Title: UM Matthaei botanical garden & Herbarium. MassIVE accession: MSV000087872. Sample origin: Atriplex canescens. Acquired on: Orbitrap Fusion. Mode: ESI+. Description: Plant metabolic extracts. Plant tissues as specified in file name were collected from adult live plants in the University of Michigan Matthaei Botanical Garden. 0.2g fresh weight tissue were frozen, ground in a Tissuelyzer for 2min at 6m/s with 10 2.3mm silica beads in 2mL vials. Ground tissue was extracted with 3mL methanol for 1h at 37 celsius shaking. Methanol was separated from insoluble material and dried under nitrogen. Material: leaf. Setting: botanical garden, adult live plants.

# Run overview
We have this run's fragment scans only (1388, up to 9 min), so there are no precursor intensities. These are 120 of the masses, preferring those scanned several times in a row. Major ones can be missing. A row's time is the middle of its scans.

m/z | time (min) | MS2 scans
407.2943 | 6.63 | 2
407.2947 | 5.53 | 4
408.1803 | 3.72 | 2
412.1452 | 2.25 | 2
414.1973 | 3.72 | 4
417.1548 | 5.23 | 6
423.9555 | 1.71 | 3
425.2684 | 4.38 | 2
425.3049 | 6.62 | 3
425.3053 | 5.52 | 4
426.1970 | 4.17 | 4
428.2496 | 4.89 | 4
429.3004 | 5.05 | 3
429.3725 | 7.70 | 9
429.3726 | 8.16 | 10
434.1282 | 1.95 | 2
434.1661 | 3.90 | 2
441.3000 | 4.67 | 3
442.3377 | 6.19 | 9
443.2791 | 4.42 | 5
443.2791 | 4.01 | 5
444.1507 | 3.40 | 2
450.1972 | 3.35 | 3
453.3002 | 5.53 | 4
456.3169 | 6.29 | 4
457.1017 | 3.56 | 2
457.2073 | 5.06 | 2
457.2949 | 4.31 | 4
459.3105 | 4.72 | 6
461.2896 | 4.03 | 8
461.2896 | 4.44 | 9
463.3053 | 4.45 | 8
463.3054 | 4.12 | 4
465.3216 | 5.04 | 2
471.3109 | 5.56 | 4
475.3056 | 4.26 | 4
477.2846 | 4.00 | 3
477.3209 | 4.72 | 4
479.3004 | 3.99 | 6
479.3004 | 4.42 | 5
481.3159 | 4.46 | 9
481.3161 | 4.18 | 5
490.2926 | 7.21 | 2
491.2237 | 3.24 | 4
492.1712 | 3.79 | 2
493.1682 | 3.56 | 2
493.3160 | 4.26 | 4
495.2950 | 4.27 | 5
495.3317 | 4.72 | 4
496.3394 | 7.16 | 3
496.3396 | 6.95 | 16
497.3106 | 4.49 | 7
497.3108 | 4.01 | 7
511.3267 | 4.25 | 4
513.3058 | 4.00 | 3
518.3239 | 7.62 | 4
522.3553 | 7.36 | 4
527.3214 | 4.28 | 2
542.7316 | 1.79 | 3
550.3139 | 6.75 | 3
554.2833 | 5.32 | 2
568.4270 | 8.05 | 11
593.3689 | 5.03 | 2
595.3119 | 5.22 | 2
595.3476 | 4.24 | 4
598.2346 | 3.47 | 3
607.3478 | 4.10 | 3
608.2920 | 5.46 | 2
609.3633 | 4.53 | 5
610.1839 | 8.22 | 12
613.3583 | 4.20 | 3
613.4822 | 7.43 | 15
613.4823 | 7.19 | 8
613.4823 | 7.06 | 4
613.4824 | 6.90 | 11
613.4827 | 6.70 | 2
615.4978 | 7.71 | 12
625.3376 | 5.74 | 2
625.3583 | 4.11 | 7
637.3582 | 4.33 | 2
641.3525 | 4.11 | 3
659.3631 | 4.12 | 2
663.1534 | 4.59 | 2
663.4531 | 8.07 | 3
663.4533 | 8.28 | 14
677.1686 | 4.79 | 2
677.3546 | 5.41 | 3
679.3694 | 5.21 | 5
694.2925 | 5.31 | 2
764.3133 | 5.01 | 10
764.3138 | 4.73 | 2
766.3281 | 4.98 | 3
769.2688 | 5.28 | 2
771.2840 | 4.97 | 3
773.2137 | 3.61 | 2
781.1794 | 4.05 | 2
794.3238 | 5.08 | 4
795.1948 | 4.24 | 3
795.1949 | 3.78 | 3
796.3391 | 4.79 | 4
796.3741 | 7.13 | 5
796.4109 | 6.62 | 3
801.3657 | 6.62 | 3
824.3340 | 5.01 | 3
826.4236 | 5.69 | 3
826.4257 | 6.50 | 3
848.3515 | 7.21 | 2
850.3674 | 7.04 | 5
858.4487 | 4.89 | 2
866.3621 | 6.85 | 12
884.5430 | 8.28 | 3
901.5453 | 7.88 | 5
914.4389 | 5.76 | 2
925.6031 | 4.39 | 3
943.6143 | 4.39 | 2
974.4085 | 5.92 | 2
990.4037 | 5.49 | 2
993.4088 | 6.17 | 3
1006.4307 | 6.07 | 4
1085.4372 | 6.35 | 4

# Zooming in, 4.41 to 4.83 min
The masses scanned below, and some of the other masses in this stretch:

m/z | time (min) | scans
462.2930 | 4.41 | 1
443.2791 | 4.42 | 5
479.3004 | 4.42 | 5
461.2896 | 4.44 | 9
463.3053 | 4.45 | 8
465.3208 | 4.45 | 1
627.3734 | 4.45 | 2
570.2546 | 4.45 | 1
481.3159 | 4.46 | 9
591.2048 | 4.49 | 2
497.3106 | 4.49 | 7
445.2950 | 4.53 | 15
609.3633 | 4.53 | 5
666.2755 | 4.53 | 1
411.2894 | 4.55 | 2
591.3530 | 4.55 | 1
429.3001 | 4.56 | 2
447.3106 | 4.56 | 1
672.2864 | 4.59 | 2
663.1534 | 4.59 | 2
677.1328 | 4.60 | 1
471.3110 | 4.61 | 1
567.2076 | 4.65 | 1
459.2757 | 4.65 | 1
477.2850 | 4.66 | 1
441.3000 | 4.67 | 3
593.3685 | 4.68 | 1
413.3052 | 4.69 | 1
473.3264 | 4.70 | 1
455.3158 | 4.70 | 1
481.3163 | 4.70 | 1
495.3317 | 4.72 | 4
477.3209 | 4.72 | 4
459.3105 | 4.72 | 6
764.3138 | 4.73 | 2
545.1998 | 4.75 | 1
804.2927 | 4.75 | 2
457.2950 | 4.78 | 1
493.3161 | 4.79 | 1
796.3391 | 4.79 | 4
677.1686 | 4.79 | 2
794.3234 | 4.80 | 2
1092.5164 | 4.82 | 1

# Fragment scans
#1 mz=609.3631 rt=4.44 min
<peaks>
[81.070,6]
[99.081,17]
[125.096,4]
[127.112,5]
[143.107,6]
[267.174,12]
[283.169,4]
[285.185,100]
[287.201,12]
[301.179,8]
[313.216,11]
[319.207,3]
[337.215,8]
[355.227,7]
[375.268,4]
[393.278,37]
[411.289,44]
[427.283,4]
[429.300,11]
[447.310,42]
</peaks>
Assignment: Tentatively CC(C)(CCC(O)C(C)(O)C1CCC2(O)C3=CC(=O)C4CC(O)CCC4(C)C3CCC12C)OC1OC(CO)C(O)C(O)C1O or a related isomer (C33H54O11, [M+H-H2O]+). Confidence 0.51. Likely class: Steroids and steroid derivatives.
Structure candidates for C33H54O11 [M+H-H2O]+, most likely first:
- CC(C)(CCC(O)C(C)(O)C1CCC2(O)C3=CC(=O)C4CC(O)CCC4(C)C3CCC12C)OC1OC(CO)C(O)C(O)C1O: 28%
- other: 72%
Peak assignments:
- 81.070 = C6H9+
- 99.081 = C6H11O+
- 127.112 = C8H15O+
- 143.107 = C8H15O2+
- 267.174 = C19H23O+
- 283.169 = C19H23O2+
- 285.185 = C19H25O2+
- 287.201 = C19H27O2+
- 301.179 = C19H25O3+
- 313.216 = C21H29O2+
- 355.227 = C23H31O3+
- 411.289 = C27H39O3+ loss of C6H14O7
- 427.283 = C27H39O4+ loss of C6H14O6
- 429.300 = C27H41O4+ loss of C6H12O6
- 447.310 = C27H43O5+ loss of C6H10O5

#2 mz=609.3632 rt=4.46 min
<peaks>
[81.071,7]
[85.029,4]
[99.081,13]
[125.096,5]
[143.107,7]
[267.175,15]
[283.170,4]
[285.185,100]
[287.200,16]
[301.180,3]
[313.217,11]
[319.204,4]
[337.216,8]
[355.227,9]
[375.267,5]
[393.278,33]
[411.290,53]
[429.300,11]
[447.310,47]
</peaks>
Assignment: Tentatively CC(C)(CCC(O)C(C)(O)C1CCC2(O)C3=CC(=O)C4CC(O)CCC4(C)C3CCC12C)OC1OC(CO)C(O)C(O)C1O or a related isomer (C33H54O11, [M+H-H2O]+). Confidence 0.51. Likely class: Steroids and steroid derivatives.
Structure candidates for C33H54O11 [M+H-H2O]+, most likely first:
- CC(C)(CCC(O)C(C)(O)C1CCC2(O)C3=CC(=O)C4CC(O)CCC4(C)C3CCC12C)OC1OC(CO)C(O)C(O)C1O: 28%
- other: 72%
Peak assignments:
- 81.071 = C6H9+
- 99.081 = C6H11O+
- 125.096 = C8H13O+
- 143.107 = C8H15O2+
- 267.175 = C19H23O+
- 283.170 = C19H23O2+
- 285.185 = C19H25O2+
- 287.200 = C19H27O2+
- 313.217 = C21H29O2+
- 355.227 = C23H31O3+
- 411.290 = C27H39O3+ loss of C6H14O7
- 429.300 = C27H41O4+ loss of C6H12O6
- 447.310 = C27H43O5+ loss of C6H10O5

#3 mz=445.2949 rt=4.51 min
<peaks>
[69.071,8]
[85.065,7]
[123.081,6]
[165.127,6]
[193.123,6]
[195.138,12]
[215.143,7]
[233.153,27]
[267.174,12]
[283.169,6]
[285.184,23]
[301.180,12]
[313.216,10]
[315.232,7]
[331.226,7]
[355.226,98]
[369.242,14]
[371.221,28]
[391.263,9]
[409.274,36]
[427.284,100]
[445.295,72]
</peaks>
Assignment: The ion is C27H41O5+. Confidence 1.00.
Peak assignments:
- 69.071 = C5H9+
- 85.065 = C5H9O+
- 123.081 = C8H11O+
- 165.127 = C11H17O+
- 193.123 = C12H17O2+
- 195.138 = C12H19O2+
- 215.143 = C15H19O+
- 233.153 = C15H21O2+
- 267.174 = C19H23O+ loss of C8H18O4
- 283.169 = C19H23O2+ loss of C8H18O3
- 285.184 = C19H25O2+ loss of C8H16O3
- 301.180 = C19H25O3+ loss of C8H16O2
- 313.216 = C21H29O2+ loss of C6H12O3
- 315.232 = C21H31O2+ loss of C6H10O3
- 331.226 = C21H31O3+ loss of C6H10O2
- 355.226 = C23H31O3+ loss of C4H10O2
- 369.242 = C24H33O3+ loss of C3H8O2
- 371.221 = C23H31O4+ loss of C4H10O
- 391.263 = C27H35O2+ loss of 3 H2O
- 409.274 = C27H37O3+ loss of 2 H2O
- 427.284 = C27H39O4+ loss of H2O
- 445.295 = precursor

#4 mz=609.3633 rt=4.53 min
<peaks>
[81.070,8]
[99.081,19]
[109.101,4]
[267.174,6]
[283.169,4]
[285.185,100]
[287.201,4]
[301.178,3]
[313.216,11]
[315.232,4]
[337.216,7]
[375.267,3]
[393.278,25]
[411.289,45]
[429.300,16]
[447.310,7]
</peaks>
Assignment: Tentatively CC(C)(CCC(O)C(C)(O)C1CCC2(O)C3=CC(=O)C4CC(O)CCC4(C)C3CCC12C)OC1OC(CO)C(O)C(O)C1O or a related isomer (C33H54O11, [M+H-H2O]+). Confidence 0.51. Likely class: Steroids and steroid derivatives.
Structure candidates for C33H54O11 [M+H-H2O]+, most likely first:
- CC(C)(CCC(O)C(C)(O)C1CCC2(O)C3=CC(=O)C4CC(O)CCC4(C)C3CCC12C)OC1OC(CO)C(O)C(O)C1O: 28%
- other: 72%
Peak assignments:
- 81.070 = C6H9+
- 99.081 = C6H11O+
- 267.174 = C19H23O+
- 285.185 = C19H25O2+
- 313.216 = C21H29O2+
- 315.232 = C21H31O2+
- 411.289 = C27H39O3+ loss of C6H14O7
- 429.300 = C27H41O4+ loss of C6H12O6
- 447.310 = C27H43O5+ loss of C6H10O5

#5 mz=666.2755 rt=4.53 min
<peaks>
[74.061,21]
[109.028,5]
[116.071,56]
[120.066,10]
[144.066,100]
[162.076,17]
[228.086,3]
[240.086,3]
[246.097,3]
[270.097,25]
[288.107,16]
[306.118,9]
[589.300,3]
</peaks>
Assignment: Tentative composition C32H44NO14+. Another ion of the same compound would help confirm this. Confidence 0.82.
Peak assignments:
- 74.061 = C3H8NO+
- 109.028 = C6H5O2+
- 116.071 = C5H10NO2+
- 120.066 = C4H10NO3+
- 144.066 = C6H10NO3+
- 162.076 = C6H12NO4+
- 270.097 = C12H16NO6+
- 288.107 = C12H18NO7+
- 306.118 = C12H20NO8+

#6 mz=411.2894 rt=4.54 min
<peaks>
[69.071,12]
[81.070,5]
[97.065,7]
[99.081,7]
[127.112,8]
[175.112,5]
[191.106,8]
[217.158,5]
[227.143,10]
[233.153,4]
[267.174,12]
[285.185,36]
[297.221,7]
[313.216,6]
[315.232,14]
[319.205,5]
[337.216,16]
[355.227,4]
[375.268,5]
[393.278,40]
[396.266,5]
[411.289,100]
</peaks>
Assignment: The ion is C27H39O3+. Confidence 1.00. Likely class: Steroids and steroid derivatives.
Peak assignments:
- 69.071 = C5H9+
- 81.070 = C6H9+
- 97.065 = C6H9O+
- 99.081 = C6H11O+
- 127.112 = C8H15O+
- 175.112 = C12H15O+
- 191.106 = C12H15O2+
- 217.158 = C15H21O+ loss of C12H18O2
- 227.143 = C16H19O+ loss of C11H20O2
- 233.153 = C15H21O2+ loss of C12H18O
- 267.174 = C19H23O+ loss of C8H16O2
- 285.185 = C19H25O2+ loss of C8H14O
- 297.221 = C21H29O+ loss of C6H10O2
- 313.216 = C21H29O2+ loss of C6H10O
- 315.232 = C21H31O2+ loss of C6H8O
- 337.216 = C23H29O2+ loss of C4H10O
- 355.227 = C23H31O3+ loss of C4H8
- 375.268 = C27H35O+ loss of 2 H2O
- 393.278 = C27H37O2+ loss of H2O
- 396.266 = C26H36O3+•
- 411.289 = precursor

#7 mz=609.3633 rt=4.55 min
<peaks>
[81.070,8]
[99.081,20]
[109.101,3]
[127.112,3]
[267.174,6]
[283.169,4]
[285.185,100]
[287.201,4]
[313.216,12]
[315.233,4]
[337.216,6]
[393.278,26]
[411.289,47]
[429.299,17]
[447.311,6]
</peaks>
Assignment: Tentatively CC(C)(CCC(O)C(C)(O)C1CCC2(O)C3=CC(=O)C4CC(O)CCC4(C)C3CCC12C)OC1OC(CO)C(O)C(O)C1O or a related isomer (C33H54O11, [M+H-H2O]+). Confidence 0.51. Likely class: Steroids and steroid derivatives.
Structure candidates for C33H54O11 [M+H-H2O]+, most likely first:
- CC(C)(CCC(O)C(C)(O)C1CCC2(O)C3=CC(=O)C4CC(O)CCC4(C)C3CCC12C)OC1OC(CO)C(O)C(O)C1O: 28%
- other: 72%
Peak assignments:
- 81.070 = C6H9+
- 99.081 = C6H11O+
- 267.174 = C19H23O+
- 283.169 = C19H23O2+
- 285.185 = C19H25O2+
- 313.216 = C21H29O2+
- 411.289 = C27H39O3+ loss of C6H14O7
- 429.299 = C27H41O4+ loss of C6H12O6
- 447.311 = C27H43O5+ loss of C6H10O5

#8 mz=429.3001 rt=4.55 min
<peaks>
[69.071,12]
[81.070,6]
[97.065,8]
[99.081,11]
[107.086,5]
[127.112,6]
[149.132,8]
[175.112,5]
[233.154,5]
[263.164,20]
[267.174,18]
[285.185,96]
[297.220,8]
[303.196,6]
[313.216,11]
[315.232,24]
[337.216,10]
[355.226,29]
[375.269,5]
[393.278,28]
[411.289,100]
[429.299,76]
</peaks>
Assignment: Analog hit: Ecdysterone | CC(C)(O)CCC(O)C(C)(O)C1CCC2(O)C3=C(CCC12C)C1(C)CC(O)C(O)CC1C(=O)C3 | [M+H-2H2O]+ | delta -15.9949 | -O. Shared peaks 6, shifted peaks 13. That gives C27H41O4+. Treat the relationship as a lead only.
Peak assignments:
- 69.071 = C5H9+
- 81.070 = C6H9+
- 97.065 = C6H9O+
- 99.081 = C6H11O+
- 107.086 = C8H11+
- 149.132 = C11H17+
- 175.112 = C12H15O+
- 233.154 = C15H21O2+ loss of C12H20O2
- 267.174 = C19H23O+ loss of C8H18O3
- 285.185 = C19H25O2+ loss of C8H16O2
- 297.220 = C21H29O+ loss of C6H12O3
- 313.216 = C21H29O2+ loss of C6H12O2
- 315.232 = C21H31O2+ loss of C6H10O2
- 355.226 = C23H31O3+ loss of C4H10O
- 393.278 = C27H37O2+ loss of 2 H2O
- 411.289 = C27H39O3+ loss of H2O
- 429.299 = precursor

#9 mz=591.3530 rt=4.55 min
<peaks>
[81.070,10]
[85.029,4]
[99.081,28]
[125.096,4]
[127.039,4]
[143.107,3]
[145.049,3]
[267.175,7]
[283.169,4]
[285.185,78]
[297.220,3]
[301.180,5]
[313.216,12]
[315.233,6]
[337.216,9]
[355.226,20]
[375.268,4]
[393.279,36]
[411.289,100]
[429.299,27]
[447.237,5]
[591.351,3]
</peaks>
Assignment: Appears at about the same time as scan 1, and together they fit one molecule, C33H54O11, as [M+H-H2O]+ there and [M+H-2H2O]+ here. The ion is then C33H51O9+.
Peak assignments:
- 81.070 = C6H9+
- 85.029 = C4H5O2+
- 99.081 = C6H11O+
- 267.175 = C19H23O+
- 285.185 = C19H25O2+
- 301.180 = C19H25O3+
- 313.216 = C21H29O2+
- 315.233 = C21H31O2+
- 337.216 = C23H29O2+
- 355.226 = C23H31O3+
- 393.279 = C27H37O2+ loss of C6H14O7
- 411.289 = C27H39O3+ loss of C6H12O6
- 429.299 = C27H41O4+ loss of C6H10O5
- 447.237 = C25H35O7+ loss of C8H16O2
- 591.351 = precursor

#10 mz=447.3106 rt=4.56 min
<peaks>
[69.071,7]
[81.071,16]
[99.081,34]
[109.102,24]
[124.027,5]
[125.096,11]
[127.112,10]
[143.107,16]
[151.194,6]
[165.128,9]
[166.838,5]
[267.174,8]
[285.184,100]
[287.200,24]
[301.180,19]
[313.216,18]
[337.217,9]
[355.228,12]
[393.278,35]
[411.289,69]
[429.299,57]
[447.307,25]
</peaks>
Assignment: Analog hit: 2-O-Acetyl-20-hydroxyecdysone | CC(=O)OC1CC2(C)C(CC1O)C(=O)C=C1C2CCC2(C)C(C(C)(O)C(O)CCC(C)(C)O)CCC12O | [M+H-H2O]+ | delta -58.0055 | -C2H2O2. (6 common, 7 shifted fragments) That gives C27H43O5+. Treat the relationship as a lead only.
Peak assignments:
- 81.071 = C6H9+
- 99.081 = C6H11O+
- 109.102 = C8H13+
- 125.096 = C8H13O+
- 127.112 = C8H15O+
- 143.107 = C8H15O2+
- 285.184 = C19H25O2+ loss of C8H18O3
- 287.200 = C19H27O2+ loss of C8H16O3
- 313.216 = C21H29O2+ loss of C6H14O3
- 393.278 = C27H37O2+ loss of 3 H2O
- 411.289 = C27H39O3+ loss of 2 H2O
- 429.299 = C27H41O4+ loss of H2O
- 447.307 = precursor

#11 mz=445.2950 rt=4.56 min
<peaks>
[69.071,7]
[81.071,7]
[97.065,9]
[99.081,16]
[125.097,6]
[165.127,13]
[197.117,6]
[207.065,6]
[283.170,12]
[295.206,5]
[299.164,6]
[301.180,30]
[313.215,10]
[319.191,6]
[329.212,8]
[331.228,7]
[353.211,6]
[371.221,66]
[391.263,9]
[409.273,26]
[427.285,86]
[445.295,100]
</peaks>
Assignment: The ion is C27H41O5+. Confidence 1.00. Likely class: Steroids and steroid derivatives.
Peak assignments:
- 69.071 = C5H9+
- 81.071 = C6H9+
- 97.065 = C6H9O+
- 99.081 = C6H11O+
- 125.097 = C8H13O+
- 165.127 = C11H17O+
- 197.117 = C11H17O3+
- 207.065 = C11H11O4+
- 283.170 = C19H23O2+ loss of C8H18O3
- 295.206 = C21H27O+ loss of C6H14O4
- 299.164 = C19H23O3+ loss of C8H18O2
- 301.180 = C19H25O3+ loss of C8H16O2
- 313.215 = C21H29O2+ loss of C6H12O3
- 319.191 = C19H27O4+ loss of C8H14O
- 329.212 = C21H29O3+ loss of C6H12O2
- 331.228 = C21H31O3+ loss of C6H10O2
- 371.221 = C23H31O4+ loss of C4H10O
- 391.263 = C27H35O2+ loss of 3 H2O
- 409.273 = C27H37O3+ loss of 2 H2O
- 427.285 = C27H39O4+ loss of H2O
- 445.295 = precursor

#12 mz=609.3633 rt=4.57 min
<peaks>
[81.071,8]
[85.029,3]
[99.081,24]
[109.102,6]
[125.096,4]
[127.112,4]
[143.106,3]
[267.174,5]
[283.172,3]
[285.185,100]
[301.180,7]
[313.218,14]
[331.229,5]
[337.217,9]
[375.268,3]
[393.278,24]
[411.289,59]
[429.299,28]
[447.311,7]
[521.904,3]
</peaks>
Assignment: Tentatively CC(C)(CCC(O)C(C)(O)C1CCC2(O)C3=CC(=O)C4CC(O)CCC4(C)C3CCC12C)OC1OC(CO)C(O)C(O)C1O or a related isomer (C33H54O11, [M+H-H2O]+). Confidence 0.51. Likely class: Steroids and steroid derivatives.
Structure candidates for C33H54O11 [M+H-H2O]+, most likely first:
- CC(C)(CCC(O)C(C)(O)C1CCC2(O)C3=CC(=O)C4CC(O)CCC4(C)C3CCC12C)OC1OC(CO)C(O)C(O)C1O: 28%
- other: 72%
Peak assignments:
- 81.071 = C6H9+
- 99.081 = C6H11O+
- 109.102 = C8H13+
- 125.096 = C8H13O+
- 267.174 = C19H23O+
- 285.185 = C19H25O2+
- 301.180 = C19H25O3+
- 313.218 = C21H29O2+
- 331.229 = C21H31O3+
- 411.289 = C27H39O3+ loss of C6H14O7
- 429.299 = C27H41O4+ loss of C6H12O6
- 447.311 = C27H43O5+ loss of C6H10O5

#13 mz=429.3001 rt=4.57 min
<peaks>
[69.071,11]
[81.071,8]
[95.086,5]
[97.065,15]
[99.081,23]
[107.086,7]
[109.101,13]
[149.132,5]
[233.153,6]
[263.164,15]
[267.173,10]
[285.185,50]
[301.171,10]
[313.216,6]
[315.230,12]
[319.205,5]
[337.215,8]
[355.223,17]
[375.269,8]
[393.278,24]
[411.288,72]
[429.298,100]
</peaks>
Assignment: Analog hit: Ecdysterone | CC(C)(O)CCC(O)C(C)(O)C1CCC2(O)C3=C(CCC12C)C1(C)CC(O)C(O)CC1C(=O)C3 | [M+H-2H2O]+ | delta -15.9949 | -O. 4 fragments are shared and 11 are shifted. Ion formula C27H41O4+. The scaffold is a hypothesis.
Peak assignments:
- 69.071 = C5H9+
- 81.071 = C6H9+
- 97.065 = C6H9O+
- 99.081 = C6H11O+
- 107.086 = C8H11+
- 149.132 = C11H17+
- 233.153 = C15H21O2+ loss of C12H20O2
- 267.173 = C19H23O+ loss of C8H18O3
- 285.185 = C19H25O2+ loss of C8H16O2
- 313.216 = C21H29O2+ loss of C6H12O2
- 393.278 = C27H37O2+ loss of 2 H2O
- 411.288 = C27H39O3+ loss of H2O
- 429.298 = precursor

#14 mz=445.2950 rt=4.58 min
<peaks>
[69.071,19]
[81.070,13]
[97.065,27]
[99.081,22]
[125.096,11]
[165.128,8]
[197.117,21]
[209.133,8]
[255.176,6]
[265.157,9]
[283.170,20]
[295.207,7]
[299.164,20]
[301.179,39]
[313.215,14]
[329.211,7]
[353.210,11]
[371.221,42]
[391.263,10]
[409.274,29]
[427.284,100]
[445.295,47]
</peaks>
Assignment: The ion is C27H41O5+. Confidence 1.00. Likely class: Steroids and steroid derivatives.
Peak assignments:
- 69.071 = C5H9+
- 81.070 = C6H9+
- 97.065 = C6H9O+
- 99.081 = C6H11O+
- 125.096 = C8H13O+
- 165.128 = C11H17O+
- 197.117 = C11H17O3+
- 209.133 = C16H17+
- 255.176 = C18H23O+ loss of C9H18O4
- 283.170 = C19H23O2+ loss of C8H18O3
- 295.207 = C21H27O+ loss of C6H14O4
- 299.164 = C19H23O3+ loss of C8H18O2
- 301.179 = C19H25O3+ loss of C8H16O2
- 313.215 = C21H29O2+ loss of C6H12O3
- 329.211 = C21H29O3+ loss of C6H12O2
- 371.221 = C23H31O4+ loss of C4H10O
- 391.263 = C27H35O2+ loss of 3 H2O
- 409.274 = C27H37O3+ loss of 2 H2O
- 427.284 = C27H39O4+ loss of H2O
- 445.295 = precursor

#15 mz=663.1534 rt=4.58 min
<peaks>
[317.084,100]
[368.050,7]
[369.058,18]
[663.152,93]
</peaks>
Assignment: Ion C28H32NaO17+, likely [M+Na]+ of C28H32O17; structure open. Confidence 0.99. Likely class: Flavonoids.
Peak assignments:
- 317.084 = C11H18NaO9+
- 369.058 = C17H14NaO8+
- 663.152 = precursor

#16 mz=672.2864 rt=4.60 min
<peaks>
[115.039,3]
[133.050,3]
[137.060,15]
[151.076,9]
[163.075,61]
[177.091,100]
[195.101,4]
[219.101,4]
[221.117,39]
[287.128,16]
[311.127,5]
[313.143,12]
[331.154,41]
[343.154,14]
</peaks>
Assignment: Ion C31H46NO15+, likely [M+NH4]+ of C31H42O15; structure open. Confidence 0.99. Likely class: 2-arylbenzofuran flavonoids.
Structure candidates for C31H42O15 [M+NH4]+, most likely first:
- COc1cc(C2Oc3c(OC)cc(CCCO)cc3C2COC2OC(COC3OCC(O)(CO)C3O)C(O)C(O)C2O)ccc1O: 8%
- COc1cc(C2Oc3c(OC)cc(CCCO)cc3C2COC2OC(COC3OCC(O)C(O)C3O)C(O)C(O)C2O)ccc1O (in silico): 5%
- other: 87%
Peak assignments:
- 137.060 = C8H9O2+
- 151.076 = C9H11O2+
- 163.075 = C10H11O2+
- 177.091 = C11H13O2+
- 195.101 = C11H15O3+
- 221.117 = C13H17O3+
- 287.128 = C17H19O4+
- 311.127 = C19H19O4+
- 313.143 = C19H21O4+
- 331.154 = C19H23O5+
- 343.154 = C20H23O5+

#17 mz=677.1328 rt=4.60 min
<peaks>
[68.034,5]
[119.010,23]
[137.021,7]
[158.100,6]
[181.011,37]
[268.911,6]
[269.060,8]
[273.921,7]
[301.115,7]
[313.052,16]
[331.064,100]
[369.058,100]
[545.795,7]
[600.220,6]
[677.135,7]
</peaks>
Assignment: Tentative composition C28H30NaO18+. Confidence 0.89.
Peak assignments:
- 119.010 = C5H4NaO2+
- 137.021 = C5H6NaO3+
- 181.011 = C6H6NaO5+
- 313.052 = C11H14NaO9+
- 331.064 = C11H16NaO10+
- 369.058 = C17H14NaO8+
- 677.135 = precursor

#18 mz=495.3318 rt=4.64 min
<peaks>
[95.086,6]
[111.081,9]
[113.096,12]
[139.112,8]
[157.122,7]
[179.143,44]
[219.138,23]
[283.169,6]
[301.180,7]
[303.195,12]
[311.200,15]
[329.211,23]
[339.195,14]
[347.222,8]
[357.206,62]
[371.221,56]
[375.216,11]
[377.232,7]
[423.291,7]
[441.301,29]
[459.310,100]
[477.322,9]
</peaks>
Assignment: [M+H]+ of C28H46O7; best candidate, uncertain: CC(CC(O)C(C)(O)C1CCC2(O)C3=C(CCC12C)C1(C)CC(O)C(O)CC1C(=O)C3)C(C)(C)O. Confidence 0.56. Likely class: Steroids and steroid derivatives.
Structure candidates for C28H46O7 [M+H]+, most likely first:
- CC(CC(O)C(C)(O)C1CCC2(O)C3=C(CCC12C)C1(C)CC(O)C(O)CC1C(=O)C3)C(C)(C)O: 56%
- Panuosterone, CC(C)C(C)(O)CC(O)C(C)(O)C1CCC2(O)C3=CC(=O)C4CC(O)C(O)CC4(C)C3CCC12C: 20%
- makisterone B, CC(CO)C(C)CC(O)C(C)(O)C1CCC2(O)C3=CC(=O)C4CC(O)C(O)CC4(C)C3CCC12C: 9%
- CC(CO)CC(C)C(O)C(C)(O)C1CCC2(O)C3=CC(=O)C4CC(O)C(O)CC4(C)C3CCC12C: 4%
- other: 11%
Peak assignments:
- 95.086 = C7H11+
- 111.081 = C7H11O+
- 113.096 = C7H13O+
- 139.112 = C9H15O+
- 157.122 = C9H17O2+
- 179.143 = C12H19O+
- 219.138 = C14H19O2+
- 303.195 = C19H27O3+ loss of C9H20O4
- 347.222 = C21H31O4+ loss of C7H16O3
- 377.232 = C22H33O5+ loss of C6H14O2
- 423.291 = C28H39O3+
- 441.301 = C28H41O4+ loss of 3 H2O
- 459.310 = C28H43O5+ loss of 2 H2O
- 477.322 = C28H45O6+ loss of H2O

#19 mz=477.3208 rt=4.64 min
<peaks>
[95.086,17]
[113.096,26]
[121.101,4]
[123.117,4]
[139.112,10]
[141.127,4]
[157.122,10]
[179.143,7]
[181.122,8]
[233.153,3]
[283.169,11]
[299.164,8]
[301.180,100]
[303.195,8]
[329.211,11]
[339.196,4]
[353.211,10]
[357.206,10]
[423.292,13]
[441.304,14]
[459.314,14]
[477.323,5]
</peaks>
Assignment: Appears at about the same time as scan 18, and together they fit one molecule, C28H46O7, as [M+H]+ there and [M+H-H2O]+ here. Going by this scan only: [M+H-H2O]+, C28H46O7, CC(CC(O)C(C)(O)C1CCC2(O)C3=CC(=O)C4CC(O)C(O)CC4(C)C3CCC12C)C(C)(C)O, Makisteron-A [level 2]. Compound class: Lipids and lipid-like molecules > Steroids and steroid derivatives.
Peak assignments:
- 95.086 = C7H11+
- 113.096 = C7H13O+
- 121.101 = C9H13+
- 123.117 = C9H15+
- 139.112 = C9H15O+
- 141.127 = C9H17O+
- 157.122 = C9H17O2+
- 301.180 = C19H25O3+ loss of C9H20O3
- 303.195 = C19H27O3+ loss of C9H18O3
- 329.211 = C21H29O3+ loss of C7H16O3
- 423.292 = C28H39O3+ loss of 3 H2O
- 477.323 = precursor

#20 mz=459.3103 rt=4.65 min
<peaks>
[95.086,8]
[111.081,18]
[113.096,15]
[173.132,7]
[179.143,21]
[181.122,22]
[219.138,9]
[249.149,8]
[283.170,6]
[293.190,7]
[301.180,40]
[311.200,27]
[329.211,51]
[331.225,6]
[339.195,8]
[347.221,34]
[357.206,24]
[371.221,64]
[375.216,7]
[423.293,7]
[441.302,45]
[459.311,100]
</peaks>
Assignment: Appears at about the same time as scan 19, and together they fit one molecule, C28H46O7, as [M+H-H2O]+ there and [M+H-2H2O]+ here. The ion is then C28H43O5+.
Peak assignments:
- 95.086 = C7H11+
- 111.081 = C7H11O+
- 113.096 = C7H13O+
- 173.132 = C13H17+
- 179.143 = C12H19O+
- 181.122 = C11H17O2+
- 219.138 = C14H19O2+
- 249.149 = C15H21O3+
- 283.170 = C19H23O2+ loss of C9H20O3
- 301.180 = C19H25O3+ loss of C9H18O2
- 311.200 = C21H27O2+ loss of C7H16O3
- 329.211 = C21H29O3+ loss of C7H14O2
- 347.221 = C21H31O4+ loss of C7H12O
- 357.206 = C22H29O4+ loss of C6H14O
- 371.221 = C23H31O4+ loss of C5H12O
- 375.216 = C22H31O5+ loss of C6H12
- 441.302 = C28H41O4+ loss of H2O
- 459.311 = precursor

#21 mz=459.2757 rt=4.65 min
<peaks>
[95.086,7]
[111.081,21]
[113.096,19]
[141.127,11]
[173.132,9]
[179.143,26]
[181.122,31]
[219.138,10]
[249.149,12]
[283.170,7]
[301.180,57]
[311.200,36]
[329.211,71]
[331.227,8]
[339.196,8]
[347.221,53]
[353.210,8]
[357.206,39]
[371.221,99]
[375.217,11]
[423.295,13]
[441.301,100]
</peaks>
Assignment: Low-mass fragments fit 173.132 C13H17+, 113.096 C7H13O+, 111.081 C7H11O+, 95.086 C7H11+. No formula scored well. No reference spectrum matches.

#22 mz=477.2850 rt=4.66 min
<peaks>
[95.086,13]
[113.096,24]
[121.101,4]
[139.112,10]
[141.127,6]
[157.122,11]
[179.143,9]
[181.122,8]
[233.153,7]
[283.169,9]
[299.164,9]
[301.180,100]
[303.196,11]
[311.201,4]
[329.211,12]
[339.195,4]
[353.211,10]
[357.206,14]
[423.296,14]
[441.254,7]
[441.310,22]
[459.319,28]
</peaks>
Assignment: Tentative composition C27H41O7+. Confidence 0.70.
Peak assignments:
- 95.086 = C7H11+
- 113.096 = C7H13O+
- 121.101 = C9H13+
- 139.112 = C9H15O+
- 141.127 = C9H17O+
- 157.122 = C9H17O2+
- 179.143 = C12H19O+
- 181.122 = C11H17O2+
- 233.153 = C15H21O2+
- 283.169 = C19H23O2+ loss of C8H18O5
- 299.164 = C19H23O3+ loss of C8H18O4
- 301.180 = C19H25O3+ loss of C8H16O4
- 303.196 = C19H27O3+ loss of C8H14O4
- 311.201 = C21H27O2+ loss of C6H14O5
- 329.211 = C21H29O3+ loss of C6H12O4
- 357.206 = C22H29O4+ loss of C5H12O3

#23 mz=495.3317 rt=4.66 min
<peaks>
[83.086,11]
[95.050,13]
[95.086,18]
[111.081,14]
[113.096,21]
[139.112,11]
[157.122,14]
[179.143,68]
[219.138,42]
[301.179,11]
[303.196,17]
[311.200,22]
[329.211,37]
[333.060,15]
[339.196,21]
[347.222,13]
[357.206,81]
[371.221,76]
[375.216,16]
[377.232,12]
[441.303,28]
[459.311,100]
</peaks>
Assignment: Elutes with scan 19, and the two masses fit one molecule, C28H46O7, as [M+H-H2O]+ there and [M+H]+ here. Without that clue: [M+H]+ of C28H46O7; best candidate, uncertain: CC(CC(O)C(C)(O)C1CCC2(O)C3=C(CCC12C)C1(C)CC(O)C(O)CC1C(=O)C3)C(C)(C)O. Confidence 0.56. Likely class: Steroids and steroid derivatives.
Structure candidates for C28H46O7 [M+H]+, most likely first:
- CC(CC(O)C(C)(O)C1CCC2(O)C3=C(CCC12C)C1(C)CC(O)C(O)CC1C(=O)C3)C(C)(C)O: 56%
- Panuosterone, CC(C)C(C)(O)CC(O)C(C)(O)C1CCC2(O)C3=CC(=O)C4CC(O)C(O)CC4(C)C3CCC12C: 20%
- makisterone B, CC(CO)C(C)CC(O)C(C)(O)C1CCC2(O)C3=CC(=O)C4CC(O)C(O)CC4(C)C3CCC12C: 9%
- CC(CO)CC(C)C(O)C(C)(O)C1CCC2(O)C3=CC(=O)C4CC(O)C(O)CC4(C)C3CCC12C: 4%
- other: 11%
Peak assignments:
- 83.086 = C6H11+
- 95.050 = C6H7O+
- 95.086 = C7H11+
- 111.081 = C7H11O+
- 113.096 = C7H13O+
- 139.112 = C9H15O+
- 157.122 = C9H17O2+
- 179.143 = C12H19O+
- 219.138 = C14H19O2+
- 303.196 = C19H27O3+ loss of C9H20O4
- 347.222 = C21H31O4+ loss of C7H16O3
- 377.232 = C22H33O5+ loss of C6H14O2
- 459.311 = C28H43O5+ loss of 2 H2O

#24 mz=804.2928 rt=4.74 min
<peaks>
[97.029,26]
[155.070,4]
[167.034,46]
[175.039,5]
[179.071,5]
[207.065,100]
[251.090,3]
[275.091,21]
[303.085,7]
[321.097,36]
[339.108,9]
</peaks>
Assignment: Ion C35H50NO20+, likely [M+NH4]+ of C35H46O20; structure open. Confidence 0.94.
Peak assignments:
- 97.029 = C5H5O2+
- 167.034 = C8H7O4+
- 175.039 = C10H7O3+
- 179.071 = C10H11O3+
- 207.065 = C11H11O4+
- 275.091 = C15H15O5+
- 321.097 = C16H17O7+
- 339.108 = C16H19O8+

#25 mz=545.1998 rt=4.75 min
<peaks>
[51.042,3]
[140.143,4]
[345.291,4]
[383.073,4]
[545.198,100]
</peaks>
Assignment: Tentative composition C26H34NaO11+. This scan alone may not settle the call.

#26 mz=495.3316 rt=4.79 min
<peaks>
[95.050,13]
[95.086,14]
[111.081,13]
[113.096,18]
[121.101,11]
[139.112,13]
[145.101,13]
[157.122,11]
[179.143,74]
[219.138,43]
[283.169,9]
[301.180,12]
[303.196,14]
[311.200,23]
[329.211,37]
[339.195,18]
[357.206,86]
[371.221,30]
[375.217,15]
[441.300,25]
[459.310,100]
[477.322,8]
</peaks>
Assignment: Appears at about the same time as scan 19, and together they fit one molecule, C28H46O7, as [M+H-H2O]+ there and [M+H]+ here. Without that clue: Level 3: C28H46O7 | [M+H]+ | CC(CC(O)C(C)(O)C1CCC2(O)C3=C(CCC12C)C1(C)CC(O)C(O)CC1C(=O)C3)C(C)(C)O or isomer Alternative with the same formula: Panuosterone (CC(C)C(C)(O)CC(O)C(C)(O)C1CCC2(O)C3=CC(=O)C4CC(O)C(O)CC4(C)C3CCC12C).
Peak assignments:
- 95.050 = C6H7O+
- 95.086 = C7H11+
- 111.081 = C7H11O+
- 113.096 = C7H13O+
- 121.101 = C9H13+
- 139.112 = C9H15O+
- 145.101 = C11H13+
- 157.122 = C9H17O2+
- 179.143 = C12H19O+
- 219.138 = C14H19O2+
- 303.196 = C19H27O3+ loss of C9H20O4
- 441.300 = C28H41O4+ loss of 3 H2O
- 459.310 = C28H43O5+ loss of 2 H2O
- 477.322 = C28H45O6+ loss of H2O

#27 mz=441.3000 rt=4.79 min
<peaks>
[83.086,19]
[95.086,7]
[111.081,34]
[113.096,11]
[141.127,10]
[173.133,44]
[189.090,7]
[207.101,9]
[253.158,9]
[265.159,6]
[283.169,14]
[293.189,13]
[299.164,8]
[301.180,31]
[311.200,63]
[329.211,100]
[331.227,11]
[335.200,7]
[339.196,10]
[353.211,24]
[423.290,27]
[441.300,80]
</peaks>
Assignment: The ion is C28H41O4+. Confidence 0.97.
Peak assignments:
- 83.086 = C6H11+
- 95.086 = C7H11+
- 111.081 = C7H11O+
- 113.096 = C7H13O+
- 141.127 = C9H17O+
- 173.133 = C13H17+
- 189.090 = C12H13O2+
- 207.101 = C12H15O3+
- 253.158 = C18H21O+ loss of C10H20O3
- 265.159 = C19H21O+ loss of C9H20O3
- 283.169 = C19H23O2+ loss of C9H18O2
- 293.189 = C21H25O+ loss of C7H16O3
- 299.164 = C19H23O3+ loss of C9H18O
- 301.180 = C19H25O3+ loss of C9H16O
- 311.200 = C21H27O2+ loss of C7H14O2
- 329.211 = C21H29O3+ loss of C7H12O
- 331.227 = C21H31O3+ loss of C7H10O
- 339.196 = C22H27O3+ loss of C6H14O
- 353.211 = C23H29O3+ loss of C5H12O
- 423.290 = C28H39O3+ loss of H2O
- 441.300 = precursor

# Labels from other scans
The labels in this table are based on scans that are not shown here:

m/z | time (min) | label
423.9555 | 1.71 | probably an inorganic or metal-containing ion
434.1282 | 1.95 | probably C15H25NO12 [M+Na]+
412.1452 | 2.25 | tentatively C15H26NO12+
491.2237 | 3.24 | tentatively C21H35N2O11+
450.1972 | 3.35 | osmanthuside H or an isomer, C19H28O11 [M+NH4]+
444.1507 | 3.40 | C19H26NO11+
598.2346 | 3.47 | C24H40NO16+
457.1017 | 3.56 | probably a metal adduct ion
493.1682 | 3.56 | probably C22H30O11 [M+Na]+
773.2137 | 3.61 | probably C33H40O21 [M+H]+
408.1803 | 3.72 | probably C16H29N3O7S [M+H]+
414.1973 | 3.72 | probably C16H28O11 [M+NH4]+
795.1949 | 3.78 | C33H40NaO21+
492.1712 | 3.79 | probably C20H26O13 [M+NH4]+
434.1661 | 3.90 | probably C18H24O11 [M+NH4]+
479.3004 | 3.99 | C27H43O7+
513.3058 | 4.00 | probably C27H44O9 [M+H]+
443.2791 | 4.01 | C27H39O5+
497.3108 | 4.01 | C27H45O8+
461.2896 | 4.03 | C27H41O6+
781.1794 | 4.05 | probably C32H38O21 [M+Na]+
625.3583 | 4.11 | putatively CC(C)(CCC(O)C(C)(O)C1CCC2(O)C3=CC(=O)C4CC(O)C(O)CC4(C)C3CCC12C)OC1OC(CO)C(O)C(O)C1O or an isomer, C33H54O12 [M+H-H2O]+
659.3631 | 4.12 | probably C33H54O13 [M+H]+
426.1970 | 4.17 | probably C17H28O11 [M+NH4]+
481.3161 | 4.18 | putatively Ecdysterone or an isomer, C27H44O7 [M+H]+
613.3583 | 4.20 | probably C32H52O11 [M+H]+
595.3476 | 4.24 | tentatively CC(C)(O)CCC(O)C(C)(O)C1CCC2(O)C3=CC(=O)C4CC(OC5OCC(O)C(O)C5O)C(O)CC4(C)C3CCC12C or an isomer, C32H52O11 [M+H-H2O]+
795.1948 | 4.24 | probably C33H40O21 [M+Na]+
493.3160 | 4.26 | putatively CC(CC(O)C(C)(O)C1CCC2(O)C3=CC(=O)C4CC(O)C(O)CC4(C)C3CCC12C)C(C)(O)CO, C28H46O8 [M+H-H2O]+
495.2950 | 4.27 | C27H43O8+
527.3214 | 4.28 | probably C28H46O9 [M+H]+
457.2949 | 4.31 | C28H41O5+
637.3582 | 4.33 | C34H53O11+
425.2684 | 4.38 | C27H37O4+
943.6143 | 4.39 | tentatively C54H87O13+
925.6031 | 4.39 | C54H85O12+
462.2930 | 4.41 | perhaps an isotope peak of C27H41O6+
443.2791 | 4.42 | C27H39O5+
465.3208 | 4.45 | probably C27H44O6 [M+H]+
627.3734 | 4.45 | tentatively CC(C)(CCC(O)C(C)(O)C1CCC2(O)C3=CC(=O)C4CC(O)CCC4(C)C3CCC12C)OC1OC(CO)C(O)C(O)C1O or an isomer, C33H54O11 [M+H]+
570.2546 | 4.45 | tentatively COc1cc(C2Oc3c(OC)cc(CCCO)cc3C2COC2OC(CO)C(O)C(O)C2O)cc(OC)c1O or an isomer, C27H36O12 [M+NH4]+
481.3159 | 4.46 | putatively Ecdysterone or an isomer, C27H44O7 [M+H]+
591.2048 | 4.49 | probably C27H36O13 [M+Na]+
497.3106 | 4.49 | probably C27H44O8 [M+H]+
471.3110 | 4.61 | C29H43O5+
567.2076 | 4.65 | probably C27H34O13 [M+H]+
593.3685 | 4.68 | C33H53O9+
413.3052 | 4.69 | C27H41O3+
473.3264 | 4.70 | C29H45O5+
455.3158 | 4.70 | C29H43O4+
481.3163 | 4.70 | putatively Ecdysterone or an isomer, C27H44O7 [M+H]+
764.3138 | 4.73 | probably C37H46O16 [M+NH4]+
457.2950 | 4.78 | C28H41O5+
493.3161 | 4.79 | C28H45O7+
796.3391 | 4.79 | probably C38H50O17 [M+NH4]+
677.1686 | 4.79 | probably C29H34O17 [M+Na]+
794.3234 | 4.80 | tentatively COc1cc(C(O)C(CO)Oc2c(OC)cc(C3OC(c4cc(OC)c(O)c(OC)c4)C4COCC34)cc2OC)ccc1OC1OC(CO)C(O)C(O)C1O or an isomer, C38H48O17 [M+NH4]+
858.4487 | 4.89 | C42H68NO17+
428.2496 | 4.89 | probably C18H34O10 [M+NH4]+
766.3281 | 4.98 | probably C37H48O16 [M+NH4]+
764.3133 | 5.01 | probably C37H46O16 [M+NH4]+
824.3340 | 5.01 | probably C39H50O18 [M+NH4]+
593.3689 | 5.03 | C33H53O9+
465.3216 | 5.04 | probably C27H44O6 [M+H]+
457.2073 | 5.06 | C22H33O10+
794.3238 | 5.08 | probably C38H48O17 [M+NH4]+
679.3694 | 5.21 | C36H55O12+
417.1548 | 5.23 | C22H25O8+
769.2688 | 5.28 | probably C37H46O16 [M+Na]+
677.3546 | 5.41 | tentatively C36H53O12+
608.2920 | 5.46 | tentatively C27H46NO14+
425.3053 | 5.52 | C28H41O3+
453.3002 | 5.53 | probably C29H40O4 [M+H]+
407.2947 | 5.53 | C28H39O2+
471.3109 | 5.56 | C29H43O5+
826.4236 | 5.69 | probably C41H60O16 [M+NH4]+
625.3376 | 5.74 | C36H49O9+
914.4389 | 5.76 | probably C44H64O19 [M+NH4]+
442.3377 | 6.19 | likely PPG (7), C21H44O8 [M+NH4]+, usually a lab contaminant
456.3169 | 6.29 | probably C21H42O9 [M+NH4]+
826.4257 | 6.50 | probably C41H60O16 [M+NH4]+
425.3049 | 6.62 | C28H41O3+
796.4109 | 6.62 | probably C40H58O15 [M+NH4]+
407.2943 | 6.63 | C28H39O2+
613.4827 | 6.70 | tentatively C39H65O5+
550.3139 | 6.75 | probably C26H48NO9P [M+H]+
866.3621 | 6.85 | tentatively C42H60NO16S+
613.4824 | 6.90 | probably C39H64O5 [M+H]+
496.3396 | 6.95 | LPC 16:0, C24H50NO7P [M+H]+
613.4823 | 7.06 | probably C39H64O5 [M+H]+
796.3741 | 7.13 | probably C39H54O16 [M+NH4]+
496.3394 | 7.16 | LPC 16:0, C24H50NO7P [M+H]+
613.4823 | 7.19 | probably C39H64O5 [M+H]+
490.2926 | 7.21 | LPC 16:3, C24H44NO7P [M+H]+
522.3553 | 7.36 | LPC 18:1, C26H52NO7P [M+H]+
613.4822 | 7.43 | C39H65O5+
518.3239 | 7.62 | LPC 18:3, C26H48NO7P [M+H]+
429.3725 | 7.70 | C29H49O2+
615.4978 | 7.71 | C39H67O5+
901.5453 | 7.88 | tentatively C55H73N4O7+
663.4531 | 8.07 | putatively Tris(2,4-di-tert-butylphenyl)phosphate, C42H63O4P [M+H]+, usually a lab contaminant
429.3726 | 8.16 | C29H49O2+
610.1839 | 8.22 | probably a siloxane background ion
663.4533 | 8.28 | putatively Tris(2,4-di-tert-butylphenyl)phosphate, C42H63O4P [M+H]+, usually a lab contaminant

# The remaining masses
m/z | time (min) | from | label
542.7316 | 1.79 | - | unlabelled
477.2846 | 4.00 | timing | probably [M+H-2H2O]+ of the molecule that gives 513.3058 (C27H44O9)
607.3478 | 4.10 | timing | probably [M+H-2H2O]+ of the molecule that gives 625.3583 (C33H54O12)
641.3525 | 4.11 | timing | probably [M+H-H2O]+ of the molecule that gives 659.3631 (C33H54O13)
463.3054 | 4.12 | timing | probably [M+H-H2O]+ of the molecule that gives 481.3161 (putatively Ecdysterone or an isomer)
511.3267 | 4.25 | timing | probably [M+H]+ of the molecule that gives 493.3160 (C28H46O8)
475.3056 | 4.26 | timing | probably [M+H-2H2O]+ of the molecule that gives 493.3160 (C28H46O8)
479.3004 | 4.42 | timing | probably [M+H-H2O]+ of the molecule that gives 497.3106 (C27H44O8)
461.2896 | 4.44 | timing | probably [M+H-2H2O]+ of the molecule that gives 497.3106 (C27H44O8)
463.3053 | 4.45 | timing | probably [M+H-H2O]+ of the molecule that gives 481.3159 (putatively Ecdysterone or an isomer)
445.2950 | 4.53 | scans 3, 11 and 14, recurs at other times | C27H41O5+ (perhaps background, or a peak's tail)
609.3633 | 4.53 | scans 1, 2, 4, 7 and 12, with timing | probably [M+H-H2O]+ of the molecule that gives 627.3734 (C33H54O11)
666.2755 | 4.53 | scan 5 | tentatively C32H44NO14+
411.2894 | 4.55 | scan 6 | C27H39O3+
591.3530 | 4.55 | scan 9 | C33H51O9+
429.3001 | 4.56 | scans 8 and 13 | C27H41O4+
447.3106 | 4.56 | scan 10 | C27H43O5+
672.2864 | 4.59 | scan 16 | probably C31H42O15 [M+NH4]+
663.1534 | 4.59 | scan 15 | probably C28H32O17 [M+Na]+
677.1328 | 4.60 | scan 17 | tentatively C28H30NaO18+
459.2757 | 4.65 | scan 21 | unlabelled
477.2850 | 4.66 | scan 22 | tentatively C27H41O7+
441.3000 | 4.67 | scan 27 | C28H41O4+
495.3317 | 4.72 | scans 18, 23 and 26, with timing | tentatively CC(CC(O)C(C)(O)C1CCC2(O)C3=C(CCC12C)C1(C)CC(O)C(O)CC1C(=O)C3)C(C)(C)O, C28H46O7 [M+H]+, though it may just be [M+H]+ of the molecule that gives 477.3209 (putatively Makisteron-A)
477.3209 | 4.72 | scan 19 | putatively Makisteron-A, C28H46O7 [M+H-H2O]+
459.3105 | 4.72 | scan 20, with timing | probably [M+H-2H2O]+ of the molecule that gives 477.3209 (putatively Makisteron-A)
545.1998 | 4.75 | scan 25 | tentatively C26H34NaO11+
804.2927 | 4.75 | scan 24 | probably C35H46O20 [M+NH4]+
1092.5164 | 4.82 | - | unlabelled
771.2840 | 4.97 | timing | probably [M+Na]+ of the molecule that gives 766.3281 (C37H48O16)
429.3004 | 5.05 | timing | probably [M+H-2H2O]+ of the molecule that gives 465.3216 (C27H44O6)
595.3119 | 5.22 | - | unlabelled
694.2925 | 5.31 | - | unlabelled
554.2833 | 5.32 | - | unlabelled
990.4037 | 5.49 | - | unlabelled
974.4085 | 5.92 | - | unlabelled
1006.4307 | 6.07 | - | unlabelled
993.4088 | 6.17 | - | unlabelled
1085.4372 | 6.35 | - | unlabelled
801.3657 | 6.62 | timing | probably [M+Na]+ of the molecule that gives 796.4109 (C40H58O15)
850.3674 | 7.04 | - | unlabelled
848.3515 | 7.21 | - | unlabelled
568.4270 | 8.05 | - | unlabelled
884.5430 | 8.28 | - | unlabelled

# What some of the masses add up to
- At 4.00 min, 2 masses probably come from one molecule, C27H44O9: 513.3058 [M+H]+ and 477.2846 [M+H-2H2O]+.
- At 4.11 min, 2 masses probably come from one molecule, putatively CC(C)(CCC(O)C(C)(O)C1CCC2(O)C3=CC(=O)C4CC(O)C(O)CC4(C)C3CCC12C)OC1OC(CO)C(O)C(O)C1O or an isomer (C33H54O12): 625.3583 [M+H-H2O]+ and 607.3478 [M+H-2H2O]+.
- At 4.12 min, 2 masses probably come from one molecule, C33H54O13: 659.3631 [M+H]+ and 641.3525 [M+H-H2O]+.
- At 4.18 min, 2 masses probably come from one molecule, putatively Ecdysterone or an isomer (C27H44O7): 481.3161 [M+H]+ and 463.3054 [M+H-H2O]+.
- At 4.26 min, 3 masses probably come from one molecule, putatively CC(CC(O)C(C)(O)C1CCC2(O)C3=CC(=O)C4CC(O)C(O)CC4(C)C3CCC12C)C(C)(O)CO (C28H46O8): 493.3160 [M+H-H2O]+, 511.3267 [M+H]+ and 475.3056 [M+H-2H2O]+.
- At 4.45 min, 2 masses probably come from one molecule, tentatively CC(C)(CCC(O)C(C)(O)C1CCC2(O)C3=CC(=O)C4CC(O)CCC4(C)C3CCC12C)OC1OC(CO)C(O)C(O)C1O or an isomer (C33H54O11): 627.3734 [M+H]+ and 609.3633 [M+H-H2O]+.
- At 4.46 min, 2 masses probably come from one molecule, putatively Ecdysterone or an isomer (C27H44O7): 481.3159 [M+H]+ and 463.3053 [M+H-H2O]+.
- At 4.49 min, 3 masses probably come from one molecule, C27H44O8: 497.3106 [M+H]+, 479.3004 [M+H-H2O]+ and 461.2896 [M+H-2H2O]+.
- At 4.72 min, 2 masses probably come from one molecule, putatively Makisteron-A (C28H46O7): 477.3209 [M+H-H2O]+ and 459.3105 [M+H-2H2O]+.
- At 4.98 min, 2 masses probably come from one molecule, C37H48O16: 766.3281 [M+NH4]+ and 771.2840 [M+Na]+.
- At 5.04 min, 2 masses probably come from one molecule, C27H44O6: 465.3216 [M+H]+ and 429.3004 [M+H-2H2O]+.
- At 6.62 min, 2 masses probably come from one molecule, C40H58O15: 796.4109 [M+NH4]+ and 801.3657 [M+Na]+.